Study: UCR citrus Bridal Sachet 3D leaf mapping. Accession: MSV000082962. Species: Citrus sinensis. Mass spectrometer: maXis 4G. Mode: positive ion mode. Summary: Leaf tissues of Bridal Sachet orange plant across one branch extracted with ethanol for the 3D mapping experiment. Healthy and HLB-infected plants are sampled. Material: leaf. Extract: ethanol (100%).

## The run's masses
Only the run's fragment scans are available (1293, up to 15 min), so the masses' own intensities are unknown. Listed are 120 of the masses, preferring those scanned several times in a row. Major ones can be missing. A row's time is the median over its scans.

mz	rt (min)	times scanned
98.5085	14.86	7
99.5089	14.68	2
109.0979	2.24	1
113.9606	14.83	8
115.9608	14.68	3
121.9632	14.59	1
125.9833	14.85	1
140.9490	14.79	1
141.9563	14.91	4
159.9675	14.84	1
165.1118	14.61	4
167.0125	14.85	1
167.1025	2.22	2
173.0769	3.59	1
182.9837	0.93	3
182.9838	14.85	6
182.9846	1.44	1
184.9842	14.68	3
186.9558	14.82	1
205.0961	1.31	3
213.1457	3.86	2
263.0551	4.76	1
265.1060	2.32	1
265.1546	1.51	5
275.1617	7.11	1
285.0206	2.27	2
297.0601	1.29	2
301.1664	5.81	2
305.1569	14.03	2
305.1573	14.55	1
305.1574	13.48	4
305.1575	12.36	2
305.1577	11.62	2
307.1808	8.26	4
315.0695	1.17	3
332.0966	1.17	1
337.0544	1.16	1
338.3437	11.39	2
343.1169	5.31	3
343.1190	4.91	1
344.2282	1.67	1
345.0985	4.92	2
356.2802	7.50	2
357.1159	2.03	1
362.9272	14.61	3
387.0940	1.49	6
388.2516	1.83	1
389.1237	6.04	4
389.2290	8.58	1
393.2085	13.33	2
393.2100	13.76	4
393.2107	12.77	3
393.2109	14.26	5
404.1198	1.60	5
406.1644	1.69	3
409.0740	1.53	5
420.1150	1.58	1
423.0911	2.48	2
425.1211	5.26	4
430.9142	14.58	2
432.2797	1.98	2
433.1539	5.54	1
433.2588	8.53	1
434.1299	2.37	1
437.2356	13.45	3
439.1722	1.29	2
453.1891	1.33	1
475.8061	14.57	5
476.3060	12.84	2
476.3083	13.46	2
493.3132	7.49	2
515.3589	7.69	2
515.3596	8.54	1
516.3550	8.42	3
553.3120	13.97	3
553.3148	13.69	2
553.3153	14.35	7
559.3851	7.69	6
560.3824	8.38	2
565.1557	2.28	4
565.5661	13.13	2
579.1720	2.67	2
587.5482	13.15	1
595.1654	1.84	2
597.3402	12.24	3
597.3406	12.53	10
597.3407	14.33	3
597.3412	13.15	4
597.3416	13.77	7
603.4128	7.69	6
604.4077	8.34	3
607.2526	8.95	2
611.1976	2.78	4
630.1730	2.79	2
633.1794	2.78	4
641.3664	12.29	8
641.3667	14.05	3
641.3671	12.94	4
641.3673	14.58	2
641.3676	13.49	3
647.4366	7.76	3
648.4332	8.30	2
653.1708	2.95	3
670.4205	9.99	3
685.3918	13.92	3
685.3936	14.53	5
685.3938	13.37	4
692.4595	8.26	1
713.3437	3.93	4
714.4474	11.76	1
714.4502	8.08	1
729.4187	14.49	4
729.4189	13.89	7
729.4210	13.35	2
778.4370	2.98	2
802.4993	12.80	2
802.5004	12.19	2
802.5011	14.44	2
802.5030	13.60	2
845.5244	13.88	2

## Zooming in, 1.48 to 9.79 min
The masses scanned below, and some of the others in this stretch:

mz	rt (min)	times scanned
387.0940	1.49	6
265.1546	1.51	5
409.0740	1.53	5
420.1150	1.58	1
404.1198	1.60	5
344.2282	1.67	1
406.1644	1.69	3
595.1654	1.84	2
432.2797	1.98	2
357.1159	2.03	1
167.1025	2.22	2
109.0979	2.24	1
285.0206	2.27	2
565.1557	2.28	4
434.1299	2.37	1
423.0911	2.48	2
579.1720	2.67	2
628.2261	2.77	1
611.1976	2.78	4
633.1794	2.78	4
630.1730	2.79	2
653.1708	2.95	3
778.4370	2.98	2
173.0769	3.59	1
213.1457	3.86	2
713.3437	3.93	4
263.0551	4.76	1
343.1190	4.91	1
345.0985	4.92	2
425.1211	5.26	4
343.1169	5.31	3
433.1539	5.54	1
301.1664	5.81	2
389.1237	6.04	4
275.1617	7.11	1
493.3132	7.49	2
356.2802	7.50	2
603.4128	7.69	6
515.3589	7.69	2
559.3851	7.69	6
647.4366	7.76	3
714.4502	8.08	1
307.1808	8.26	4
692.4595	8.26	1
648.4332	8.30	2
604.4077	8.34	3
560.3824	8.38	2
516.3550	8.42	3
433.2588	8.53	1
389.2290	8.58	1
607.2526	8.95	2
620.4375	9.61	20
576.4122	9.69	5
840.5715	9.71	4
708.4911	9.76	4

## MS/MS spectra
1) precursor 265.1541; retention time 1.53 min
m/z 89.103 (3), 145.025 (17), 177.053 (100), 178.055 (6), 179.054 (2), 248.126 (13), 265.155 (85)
C14H20N2O3, seen as [M+H]+; assigned to Feruloylputrescine, COc1cc(C=CC(=O)NCCCCN)ccc1O. Confidence 0.99.
Peaks:
- m/z 177.053 C10H9O3+ feruloyl acylium
- m/z 248.126 C14H18NO3+ (loss of NH3)
- m/z 265.155 C14H21N2O3+ (precursor)
Ranked candidates for C14H20N2O3 [M+H]+:
- Feruloylputrescine, COc1cc(C=CC(=O)NCCCCN)ccc1O: 0.99
- other: 0.01

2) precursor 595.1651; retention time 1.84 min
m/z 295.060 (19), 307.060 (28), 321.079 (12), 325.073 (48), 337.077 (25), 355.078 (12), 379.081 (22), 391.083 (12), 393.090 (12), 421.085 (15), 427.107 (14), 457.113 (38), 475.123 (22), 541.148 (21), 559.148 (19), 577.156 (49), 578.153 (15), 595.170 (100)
Composition C27H31O15+; not identified further. Confidence 1.00.
Peaks:
- m/z 295.060 C17H11O5+
- m/z 307.060 C18H11O5+
- m/z 321.079 C12H17O10+
- m/z 325.073 C11H17O11+
- m/z 337.077 C12H17O11+
- m/z 355.078 C19H15O7+
- m/z 391.083 C15H19O12+
- m/z 393.090 C11H21O15+
- m/z 427.107 C15H23O14+
- m/z 475.123 C23H23O11+
- m/z 541.148 C24H29O14+ (loss of C3H2O)
- m/z 559.148 C27H27O13+ (loss of 2 H2O)
- m/z 577.156 C27H29O14+ (loss of H2O)
- m/z 595.170 C27H31O15+ (precursor)

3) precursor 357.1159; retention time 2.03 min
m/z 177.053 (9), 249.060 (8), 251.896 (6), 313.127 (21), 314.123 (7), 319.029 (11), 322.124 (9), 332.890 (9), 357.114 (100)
Ion C14H22NaO9+, likely [M+Na]+ of C14H22O9; structure open. Another ion of the same compound would help confirm this. Confidence 0.92.
Peaks:
- m/z 249.060 C9H13O8+
- m/z 313.127 C13H22NaO7+ (loss of CO2)
- m/z 357.114 C14H22NaO9+ (precursor)

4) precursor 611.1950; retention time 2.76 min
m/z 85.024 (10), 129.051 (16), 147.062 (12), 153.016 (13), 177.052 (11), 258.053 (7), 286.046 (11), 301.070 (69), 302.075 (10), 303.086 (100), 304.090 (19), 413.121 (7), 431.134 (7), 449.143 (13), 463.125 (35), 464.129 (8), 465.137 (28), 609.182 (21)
Composition C28H35O15+; not identified further. Confidence 1.00.
Peaks:
- m/z 177.052 C10H9O3+
- m/z 301.070 C16H13O6+
- m/z 303.086 C16H15O6+
- m/z 413.121 C22H21O8+
- m/z 431.134 C22H23O9+
- m/z 449.143 C22H25O10+
- m/z 463.125 C22H23O11+
- m/z 465.137 C22H25O11+

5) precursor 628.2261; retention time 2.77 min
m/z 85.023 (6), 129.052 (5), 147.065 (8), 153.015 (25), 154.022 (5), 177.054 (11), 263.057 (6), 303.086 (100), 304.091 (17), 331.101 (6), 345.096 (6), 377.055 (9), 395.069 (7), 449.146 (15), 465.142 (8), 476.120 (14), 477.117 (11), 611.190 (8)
Hesperidin, COc1ccc(C2CC(=O)c3c(O)cc(OC4OC(COC5OC(C)C(O)C(O)C5O)C(O)C(O)C4O)cc3O2)cc1O or a close isomer (C28H34O15, [M+NH4]+). Confidence 0.95.
Peaks:
- m/z 147.065 C6H11O4+
- m/z 177.054 C10H9O3+
- m/z 303.086 C16H15O6+
- m/z 331.101 C14H19O9+
- m/z 345.096 C18H17O7+
- m/z 377.055 C10H17O15+
- m/z 611.190 C28H35O15+ (loss of NH3)
Ranked candidates for C28H34O15 [M+NH4]+:
- Hesperidin, COc1ccc(C2CC(=O)c3c(O)cc(OC4OC(COC5OC(C)C(O)C(O)C5O)C(O)C(O)C4O)cc3O2)cc1O: 0.35
- Neohesperidin, COc1ccc(C2CC(=O)c3c(O)cc(OC4OC(CO)C(O)C(O)C4OC4OC(C)C(O)C(O)C4O)cc3O2)cc1O: 0.11
- Clematin, COc1cc(C2CC(=O)c3c(O)cc(OC4OC(COC5OC(C)C(O)C(O)C5O)C(O)C(O)C4O)cc3O2)ccc1O: 0.04
- other: 0.50

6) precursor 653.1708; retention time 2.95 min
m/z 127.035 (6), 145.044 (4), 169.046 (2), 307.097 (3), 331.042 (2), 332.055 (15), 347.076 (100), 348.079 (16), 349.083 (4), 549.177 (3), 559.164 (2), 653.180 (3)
Composition C29H33O17+; not identified further. Confidence 1.00.
Peaks:
- m/z 347.076 C17H15O8+

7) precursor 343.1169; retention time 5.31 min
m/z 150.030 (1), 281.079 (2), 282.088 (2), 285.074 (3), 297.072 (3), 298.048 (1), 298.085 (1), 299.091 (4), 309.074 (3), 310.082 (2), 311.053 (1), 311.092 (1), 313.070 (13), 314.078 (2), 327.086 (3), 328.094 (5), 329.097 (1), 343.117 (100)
Formula C19H18O6, ion [M+H]+. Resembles Scutellarein tetramethyl ether (COc1ccc(-c2cc(=O)c3c(OC)c(OC)c(OC)cc3o2)cc1) but not peak for peak; possibly an isomer. (Flavonoids).
Peaks:
- m/z 281.079 C17H13O4+ (loss of C2H6O2)
- m/z 285.074 C16H13O5+ (loss of C3H6O)
- m/z 297.072 C17H13O5+ (loss of C2H6O)
- m/z 299.091 C17H15O5+ (loss of C2H4O)
- m/z 309.074 C18H13O5+
- m/z 311.092 C18H15O5+ (loss of CH4O)
- m/z 313.070 C17H13O6+ (loss of C2H6)
- m/z 327.086 C18H15O6+ (loss of CH4)
- m/z 343.117 C19H19O6+ (precursor)

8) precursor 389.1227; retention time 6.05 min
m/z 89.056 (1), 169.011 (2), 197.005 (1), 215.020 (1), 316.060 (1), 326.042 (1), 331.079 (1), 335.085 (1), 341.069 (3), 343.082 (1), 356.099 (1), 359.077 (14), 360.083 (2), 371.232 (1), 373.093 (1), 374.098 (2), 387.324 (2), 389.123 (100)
5-Demethylnobiletin, COc1ccc(-c2cc(=O)c3c(O)c(OC)c(OC)c(OC)c3o2)cc1OC or a close isomer (C20H20O8, [M+H]+). Confidence 0.94. Likely class: Flavonoids.
Peaks:
- m/z 169.011 C7H5O5+
- m/z 331.079 C17H15O7+ (loss of C3H6O)
- m/z 343.082 C18H15O7+ (loss of C2H6O)
- m/z 359.077 C18H15O8+ (loss of C2H6)
- m/z 373.093 C19H17O8+ (loss of CH4)
- m/z 389.123 C20H21O8+ (precursor)
Ranked candidates for C20H20O8 [M+H]+:
- 5-Demethylnobiletin, COc1ccc(-c2cc(=O)c3c(O)c(OC)c(OC)c(OC)c3o2)cc1OC: 0.41
- UNII-8YB4C23QVN, COc1ccc(-c2cc(=O)c3c(OC)c(OC)c(O)c(OC)c3o2)cc1OC: 0.07
- other: 0.52

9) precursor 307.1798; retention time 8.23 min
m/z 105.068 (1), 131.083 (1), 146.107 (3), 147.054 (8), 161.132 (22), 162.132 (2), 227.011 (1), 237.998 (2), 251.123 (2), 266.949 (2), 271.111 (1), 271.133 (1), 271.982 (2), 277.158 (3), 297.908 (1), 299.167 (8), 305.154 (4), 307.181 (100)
Composition C20H23N2O+; not identified further. Confidence 1.00. Likely class: Diazanaphthalenes.
Peaks:
- m/z 105.068 C8H9+
- m/z 147.054 C8H7N2O+
- m/z 161.132 C12H17+
- m/z 307.181 C20H23N2O+ (precursor)

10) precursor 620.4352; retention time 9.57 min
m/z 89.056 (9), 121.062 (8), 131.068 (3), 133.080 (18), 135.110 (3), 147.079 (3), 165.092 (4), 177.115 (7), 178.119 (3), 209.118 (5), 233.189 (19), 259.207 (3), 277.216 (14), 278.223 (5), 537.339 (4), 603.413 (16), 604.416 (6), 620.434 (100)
Composition C32H62NO10+; not identified further. Confidence 0.99.
Peaks:
- m/z 147.079 C10H11O+
- m/z 209.118 C12H17O3+
- m/z 277.216 C18H29O2+
- m/z 603.413 C32H59O10+ (loss of NH3)
- m/z 620.434 C32H62NO10+ (precursor)

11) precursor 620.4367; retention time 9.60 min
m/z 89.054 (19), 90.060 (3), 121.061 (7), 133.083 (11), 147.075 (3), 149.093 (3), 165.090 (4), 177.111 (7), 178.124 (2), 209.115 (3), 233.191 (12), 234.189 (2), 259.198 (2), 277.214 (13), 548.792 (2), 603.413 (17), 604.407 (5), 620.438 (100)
Composition C32H62NO10+; not identified further. This scan alone may not settle the call.

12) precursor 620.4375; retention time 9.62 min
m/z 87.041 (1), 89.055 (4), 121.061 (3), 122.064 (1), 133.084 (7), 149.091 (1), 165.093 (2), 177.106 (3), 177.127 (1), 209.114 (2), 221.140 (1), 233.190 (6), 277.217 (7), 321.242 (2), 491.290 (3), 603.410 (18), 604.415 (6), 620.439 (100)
[M+NH4]+ of C32H58O10; best candidate, uncertain: Igepal CA, CC(C)(C)CC(C)(C)c1ccc(OCCOCCOCCOCCOCCOCCOCCOCCOCCO)cc1. Confidence 0.57. Likely class: Benzene and substituted derivatives.
Peaks:
- m/z 177.127 C12H17O+
- m/z 277.217 C18H29O2+
- m/z 321.242 C20H33O3+
- m/z 603.410 C32H59O10+ (loss of NH3)
- m/z 620.439 C32H62NO10+ (precursor)
Ranked candidates for C32H58O10 [M+NH4]+:
- Igepal CA, CC(C)(C)CC(C)(C)c1ccc(OCCOCCOCCOCCOCCOCCOCCOCCOCCO)cc1: 0.57
- CCCCCCCCc1ccc(OCCOCCOCCOCCOCCOCCOCCOCCOCCO)cc1: 0.13
- other: 0.30

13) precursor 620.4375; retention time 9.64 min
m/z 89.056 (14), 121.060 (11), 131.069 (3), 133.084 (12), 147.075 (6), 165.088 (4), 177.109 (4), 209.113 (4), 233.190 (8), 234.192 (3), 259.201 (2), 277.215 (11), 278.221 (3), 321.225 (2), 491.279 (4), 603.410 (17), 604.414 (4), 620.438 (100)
[M+NH4]+ of C32H58O10; best candidate, uncertain: Igepal CA, CC(C)(C)CC(C)(C)c1ccc(OCCOCCOCCOCCOCCOCCOCCOCCOCCO)cc1.

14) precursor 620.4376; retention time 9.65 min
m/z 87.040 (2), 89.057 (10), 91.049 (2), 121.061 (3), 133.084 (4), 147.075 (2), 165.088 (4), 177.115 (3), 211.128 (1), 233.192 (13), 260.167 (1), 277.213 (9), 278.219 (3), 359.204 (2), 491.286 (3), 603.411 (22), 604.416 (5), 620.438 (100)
Ion C32H62NO10+, likely [M+NH4]+ of C32H58O10; structure open. This scan alone may not settle the call. Confidence 0.78.
Peaks:
- m/z 277.213 C18H29O2+
- m/z 359.204 C18H31O7+
- m/z 491.286 C24H43O10+
- m/z 603.411 C32H59O10+ (loss of NH3)
- m/z 620.438 C32H62NO10+ (precursor)
Ranked candidates for C32H58O10 [M+NH4]+:
- CCCCCCCCc1ccc(OCCOCCOCCOCCOCCOCCOCCOCCOCCO)cc1: 0.35
- CC(C)CCCCCc1ccc(OCCOCCOCCOCCOCCOCCOCCOCCOCCO)cc1: 0.11
- other: 0.54

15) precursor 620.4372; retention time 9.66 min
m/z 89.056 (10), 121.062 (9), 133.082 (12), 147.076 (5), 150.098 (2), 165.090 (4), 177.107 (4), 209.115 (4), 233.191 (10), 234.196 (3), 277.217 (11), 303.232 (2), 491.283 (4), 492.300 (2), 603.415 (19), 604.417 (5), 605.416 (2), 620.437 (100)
Ion C32H62NO10+, likely [M+NH4]+ of C32H58O10; structure open.

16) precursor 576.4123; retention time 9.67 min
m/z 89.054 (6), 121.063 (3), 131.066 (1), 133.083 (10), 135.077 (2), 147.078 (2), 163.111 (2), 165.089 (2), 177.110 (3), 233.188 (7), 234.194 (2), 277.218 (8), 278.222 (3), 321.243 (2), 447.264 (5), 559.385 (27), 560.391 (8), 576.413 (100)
Likely Anapoe-X-114, CC(C)(C)CC(C)(C)c1ccc(OCCOCCOCCOCCOCCOCCOCCOCCO)cc1 (C30H54O9, [M+NH4]+). Confidence 0.73. Likely class: Benzene and substituted derivatives.
Peaks:
- m/z 163.111 C11H15O+
- m/z 559.385 C30H55O9+ (loss of NH3)
- m/z 576.413 C30H58NO9+ (precursor)
Ranked candidates for C30H54O9 [M+NH4]+:
- Anapoe-X-114, CC(C)(C)CC(C)(C)c1ccc(OCCOCCOCCOCCOCCOCCOCCOCCO)cc1: 0.73
- CCCCCCCCc1ccc(OCCOCCOCCOCCOCCOCCOCCOCCO)cc1: 0.04
- other: 0.23

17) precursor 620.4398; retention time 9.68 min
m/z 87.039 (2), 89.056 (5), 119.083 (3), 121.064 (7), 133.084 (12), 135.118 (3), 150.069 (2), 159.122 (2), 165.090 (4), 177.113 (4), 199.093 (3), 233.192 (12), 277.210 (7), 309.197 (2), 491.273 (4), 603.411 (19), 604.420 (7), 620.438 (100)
Best ion formula, uncertain: C32H62NO10+. Confidence 0.58.
Peaks:
- m/z 177.113 C8H17O4+
- m/z 603.411 C32H59O10+ (loss of NH3)
- m/z 620.438 C32H62NO10+ (precursor)
Ranked candidates for C32H58O10 [M+NH4]+:
- CCCCCCCCc1ccc(OCCOCCOCCOCCOCCOCCOCCOCCOCCO)cc1: 0.23
- other: 0.77

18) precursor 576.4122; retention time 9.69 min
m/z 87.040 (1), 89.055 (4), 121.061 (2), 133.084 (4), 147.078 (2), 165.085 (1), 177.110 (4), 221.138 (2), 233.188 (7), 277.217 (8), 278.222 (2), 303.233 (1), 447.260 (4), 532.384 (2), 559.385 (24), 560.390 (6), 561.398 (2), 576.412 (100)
Likely Anapoe-X-114, CC(C)(C)CC(C)(C)c1ccc(OCCOCCOCCOCCOCCOCCOCCOCCO)cc1 (C30H54O9, [M+NH4]+). Confidence 0.74. Likely class: Benzene and substituted derivatives.
Peaks:
- m/z 177.110 C8H17O4+ (piece *CCOCCOCCOCCO)
- m/z 221.138 C10H21O5+ (piece *CCOCCOCCOCCOCCO)
- m/z 277.217 C18H29O2+ (piece *CCOCCOc1ccc(C(C)(C)CC(C)(C)C)cc1)
- m/z 303.233 C20H31O2+
- m/z 447.260 C22H39O9+ (piece *c1ccc(OCCOCCOCCOCCOCCOCCOCCOCCO)cc1)
- m/z 532.384 C28H54NO8+ (loss of C2H4O)
- m/z 559.385 C30H55O9+ (loss of NH3)
- m/z 576.412 C30H58NO9+ (precursor)
Ranked candidates for C30H54O9 [M+NH4]+:
- Anapoe-X-114, CC(C)(C)CC(C)(C)c1ccc(OCCOCCOCCOCCOCCOCCOCCOCCO)cc1: 0.74
- CCCCCCCCc1ccc(OCCOCCOCCOCCOCCOCCOCCOCCO)cc1: 0.04
- other: 0.22

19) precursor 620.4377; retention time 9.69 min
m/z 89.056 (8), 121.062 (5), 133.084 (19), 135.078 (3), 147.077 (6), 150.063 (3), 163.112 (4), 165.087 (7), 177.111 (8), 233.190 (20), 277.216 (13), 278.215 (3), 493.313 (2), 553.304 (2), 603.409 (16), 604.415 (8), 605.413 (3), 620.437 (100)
[M+NH4]+ of C32H58O10; best candidate, uncertain: Igepal CA, CC(C)(C)CC(C)(C)c1ccc(OCCOCCOCCOCCOCCOCCOCCOCCOCCO)cc1. Confidence 0.56. Likely class: Benzene and substituted derivatives.
Peaks:
- m/z 163.112 C11H15O+
- m/z 177.111 C8H17O4+
- m/z 277.216 C18H29O2+
- m/z 603.409 C32H59O10+ (loss of NH3)
- m/z 620.437 C32H62NO10+ (precursor)
Ranked candidates for C32H58O10 [M+NH4]+:
- Igepal CA, CC(C)(C)CC(C)(C)c1ccc(OCCOCCOCCOCCOCCOCCOCCOCCOCCO)cc1: 0.56
- CCCCCCCCc1ccc(OCCOCCOCCOCCOCCOCCOCCOCCOCCO)cc1: 0.13
- other: 0.31

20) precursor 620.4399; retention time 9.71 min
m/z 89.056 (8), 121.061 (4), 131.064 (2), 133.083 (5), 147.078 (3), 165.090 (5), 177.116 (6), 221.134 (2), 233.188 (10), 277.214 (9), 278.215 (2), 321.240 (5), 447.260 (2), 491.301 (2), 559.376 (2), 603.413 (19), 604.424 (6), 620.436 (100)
[M+NH4]+ of C32H58O10; best candidate, uncertain: Igepal CA, CC(C)(C)CC(C)(C)c1ccc(OCCOCCOCCOCCOCCOCCOCCOCCOCCO)cc1. Confidence 0.55. Likely class: Benzene and substituted derivatives.
Peaks:
- m/z 147.078 C10H11O+
- m/z 277.214 C18H29O2+
- m/z 321.240 C20H33O3+
- m/z 447.260 C22H39O9+
- m/z 603.413 C32H59O10+ (loss of NH3)
- m/z 620.436 C32H62NO10+ (precursor)
Ranked candidates for C32H58O10 [M+NH4]+:
- Igepal CA, CC(C)(C)CC(C)(C)c1ccc(OCCOCCOCCOCCOCCOCCOCCOCCOCCO)cc1: 0.55
- CCCCCCCCc1ccc(OCCOCCOCCOCCOCCOCCOCCOCCOCCO)cc1: 0.13
- other: 0.32

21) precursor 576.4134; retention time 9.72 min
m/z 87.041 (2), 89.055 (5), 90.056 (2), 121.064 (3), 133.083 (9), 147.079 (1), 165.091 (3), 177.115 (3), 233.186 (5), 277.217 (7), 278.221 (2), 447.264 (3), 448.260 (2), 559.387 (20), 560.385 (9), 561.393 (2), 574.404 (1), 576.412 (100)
Likely Anapoe-X-114, CC(C)(C)CC(C)(C)c1ccc(OCCOCCOCCOCCOCCOCCOCCOCCO)cc1 (C30H54O9, [M+NH4]+). Confidence 0.73. Likely class: Benzene and substituted derivatives.
Peaks:
- m/z 147.079 C10H11O+
- m/z 277.217 C18H29O2+ (piece *CCOCCOc1ccc(C(C)(C)CC(C)(C)C)cc1)
- m/z 559.387 C30H55O9+ (loss of NH3)
- m/z 576.412 C30H58NO9+ (precursor)
Ranked candidates for C30H54O9 [M+NH4]+:
- Anapoe-X-114, CC(C)(C)CC(C)(C)c1ccc(OCCOCCOCCOCCOCCOCCOCCOCCO)cc1: 0.73
- CCCCCCCCc1ccc(OCCOCCOCCOCCOCCOCCOCCOCCO)cc1: 0.04
- other: 0.23

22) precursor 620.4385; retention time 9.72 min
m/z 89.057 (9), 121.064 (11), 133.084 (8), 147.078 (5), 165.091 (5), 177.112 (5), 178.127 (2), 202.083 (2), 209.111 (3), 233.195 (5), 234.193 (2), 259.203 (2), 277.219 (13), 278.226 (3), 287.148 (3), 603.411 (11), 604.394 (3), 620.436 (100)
Composition C32H62NO10+; not identified further. Confidence 0.97. Likely class: Benzene and substituted derivatives. This scan alone may not settle the call.
Peaks:
- m/z 147.078 C10H11O+
- m/z 177.112 C8H17O4+
- m/z 259.203 C18H27O+
- m/z 287.148 C14H23O6+
- m/z 603.411 C32H59O10+ (loss of NH3)
- m/z 620.436 C32H62NO10+ (precursor)

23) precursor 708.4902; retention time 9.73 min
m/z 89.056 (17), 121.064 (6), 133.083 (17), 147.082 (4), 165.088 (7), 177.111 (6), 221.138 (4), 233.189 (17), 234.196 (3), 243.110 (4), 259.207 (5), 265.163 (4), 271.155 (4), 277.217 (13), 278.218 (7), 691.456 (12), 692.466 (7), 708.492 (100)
Composition C36H70NO12+; not identified further. This scan alone may not settle the call. Confidence 0.93.
Peaks:
- m/z 177.111 C8H17O4+
- m/z 221.138 C10H21O5+
- m/z 259.207 C18H27O+
- m/z 265.163 C12H25O6+
- m/z 277.217 C18H29O2+
- m/z 691.456 C36H67O12+ (loss of NH3)
- m/z 708.492 C36H70NO12+ (precursor)

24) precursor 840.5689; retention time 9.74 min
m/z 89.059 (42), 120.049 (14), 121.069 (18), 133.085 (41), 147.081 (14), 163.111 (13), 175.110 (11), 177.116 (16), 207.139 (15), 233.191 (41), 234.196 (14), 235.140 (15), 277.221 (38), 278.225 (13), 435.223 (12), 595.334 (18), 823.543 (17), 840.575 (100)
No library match. No formula scored well. Precursor loses NH3 to 823.543. Fragments with one fitting formula: 89.059 C4H9O2+. Possible markers: 89.059 (polyethylene glycol unit).

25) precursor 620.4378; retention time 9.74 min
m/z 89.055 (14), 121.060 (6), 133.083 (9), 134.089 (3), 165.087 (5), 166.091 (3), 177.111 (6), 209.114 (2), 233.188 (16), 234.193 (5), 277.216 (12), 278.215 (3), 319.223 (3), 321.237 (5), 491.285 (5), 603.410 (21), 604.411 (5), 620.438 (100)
Ion C32H62NO10+, likely [M+NH4]+ of C32H58O10; structure open. This scan alone may not settle the call. Confidence 0.78.
Peaks:
- m/z 177.111 C8H17O4+
- m/z 277.216 C18H29O2+
- m/z 319.223 C20H31O3+
- m/z 491.285 C24H43O10+
- m/z 603.410 C32H59O10+ (loss of NH3)
- m/z 620.438 C32H62NO10+ (precursor)
Ranked candidates for C32H58O10 [M+NH4]+:
- CCCCCCCCc1ccc(OCCOCCOCCOCCOCCOCCOCCOCCOCCO)cc1: 0.35
- CC(C)CCCCCc1ccc(OCCOCCOCCOCCOCCOCCOCCOCCOCCO)cc1: 0.11
- other: 0.54

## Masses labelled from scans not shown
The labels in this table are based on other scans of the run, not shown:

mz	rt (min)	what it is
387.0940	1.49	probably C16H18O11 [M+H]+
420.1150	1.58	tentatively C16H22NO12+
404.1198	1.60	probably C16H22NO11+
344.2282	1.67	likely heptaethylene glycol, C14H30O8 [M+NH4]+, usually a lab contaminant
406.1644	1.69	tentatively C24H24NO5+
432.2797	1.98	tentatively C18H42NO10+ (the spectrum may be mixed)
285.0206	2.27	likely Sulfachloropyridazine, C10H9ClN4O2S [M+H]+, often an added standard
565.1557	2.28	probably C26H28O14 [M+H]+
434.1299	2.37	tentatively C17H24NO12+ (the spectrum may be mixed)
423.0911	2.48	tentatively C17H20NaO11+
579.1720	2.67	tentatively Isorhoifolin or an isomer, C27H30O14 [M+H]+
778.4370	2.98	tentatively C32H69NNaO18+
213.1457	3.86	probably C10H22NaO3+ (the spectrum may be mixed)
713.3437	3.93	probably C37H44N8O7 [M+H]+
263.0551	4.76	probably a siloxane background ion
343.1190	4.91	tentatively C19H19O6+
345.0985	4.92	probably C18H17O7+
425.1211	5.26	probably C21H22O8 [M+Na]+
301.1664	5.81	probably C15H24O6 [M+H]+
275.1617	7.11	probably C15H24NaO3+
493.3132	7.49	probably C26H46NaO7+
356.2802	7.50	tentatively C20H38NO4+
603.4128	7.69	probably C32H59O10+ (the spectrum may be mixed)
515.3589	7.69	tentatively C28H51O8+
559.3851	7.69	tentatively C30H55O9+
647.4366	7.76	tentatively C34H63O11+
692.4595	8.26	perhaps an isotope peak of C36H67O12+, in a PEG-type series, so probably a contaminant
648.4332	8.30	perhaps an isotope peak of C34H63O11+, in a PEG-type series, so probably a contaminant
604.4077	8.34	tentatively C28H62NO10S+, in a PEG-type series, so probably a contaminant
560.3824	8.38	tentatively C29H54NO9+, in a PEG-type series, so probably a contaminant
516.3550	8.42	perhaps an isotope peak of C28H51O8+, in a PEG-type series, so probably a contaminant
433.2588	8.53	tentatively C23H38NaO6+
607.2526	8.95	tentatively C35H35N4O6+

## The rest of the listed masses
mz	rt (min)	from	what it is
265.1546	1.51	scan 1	Feruloylputrescine, C14H20N2O3 [M+H]+
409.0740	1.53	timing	probably [M+Na]+ of the molecule that gives 387.0940 (C16H18O11)
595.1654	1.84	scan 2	C27H31O15+
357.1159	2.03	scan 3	probably C14H22O9 [M+Na]+
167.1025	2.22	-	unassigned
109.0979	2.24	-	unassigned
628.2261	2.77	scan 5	Hesperidin or an isomer, C28H34O15 [M+NH4]+
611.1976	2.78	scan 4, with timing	probably [M+H]+ of the molecule that gives 628.2261 (Hesperidin or an isomer)
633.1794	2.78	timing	probably [M+Na]+ of the molecule that gives 628.2261 (Hesperidin or an isomer)
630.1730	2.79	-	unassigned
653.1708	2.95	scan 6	C29H33O17+
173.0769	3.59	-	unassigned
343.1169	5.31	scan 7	tentatively Scutellarein tetramethyl ether or an isomer, C19H18O6 [M+H]+
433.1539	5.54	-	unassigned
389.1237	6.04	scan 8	5-Demethylnobiletin or an isomer, C20H20O8 [M+H]+
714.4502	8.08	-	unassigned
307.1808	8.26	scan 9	C20H23N2O+
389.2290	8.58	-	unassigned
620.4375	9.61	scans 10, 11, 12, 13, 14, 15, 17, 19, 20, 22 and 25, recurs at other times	tentatively Igepal CA, C32H58O10 [M+NH4]+, usually a lab contaminant (perhaps background, or a peak's tail)
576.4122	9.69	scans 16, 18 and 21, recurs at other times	likely Anapoe-X-114, C30H54O9 [M+NH4]+, usually a lab contaminant (perhaps background, or a peak's tail)
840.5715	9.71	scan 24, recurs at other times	unassigned (perhaps background, or a peak's tail)
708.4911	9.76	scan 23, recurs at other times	probably C36H70NO12+ (perhaps background, or a peak's tail)

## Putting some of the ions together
- At 1.49 min, 2 masses probably come from one molecule, C16H18O11: 387.0940 [M+H]+ and 409.0740 [M+Na]+.
- At 2.77 min, 3 masses probably come from one molecule, Hesperidin or an isomer (C28H34O15): 628.2261 [M+NH4]+, 611.1976 [M+H]+ and 633.1794 [M+Na]+.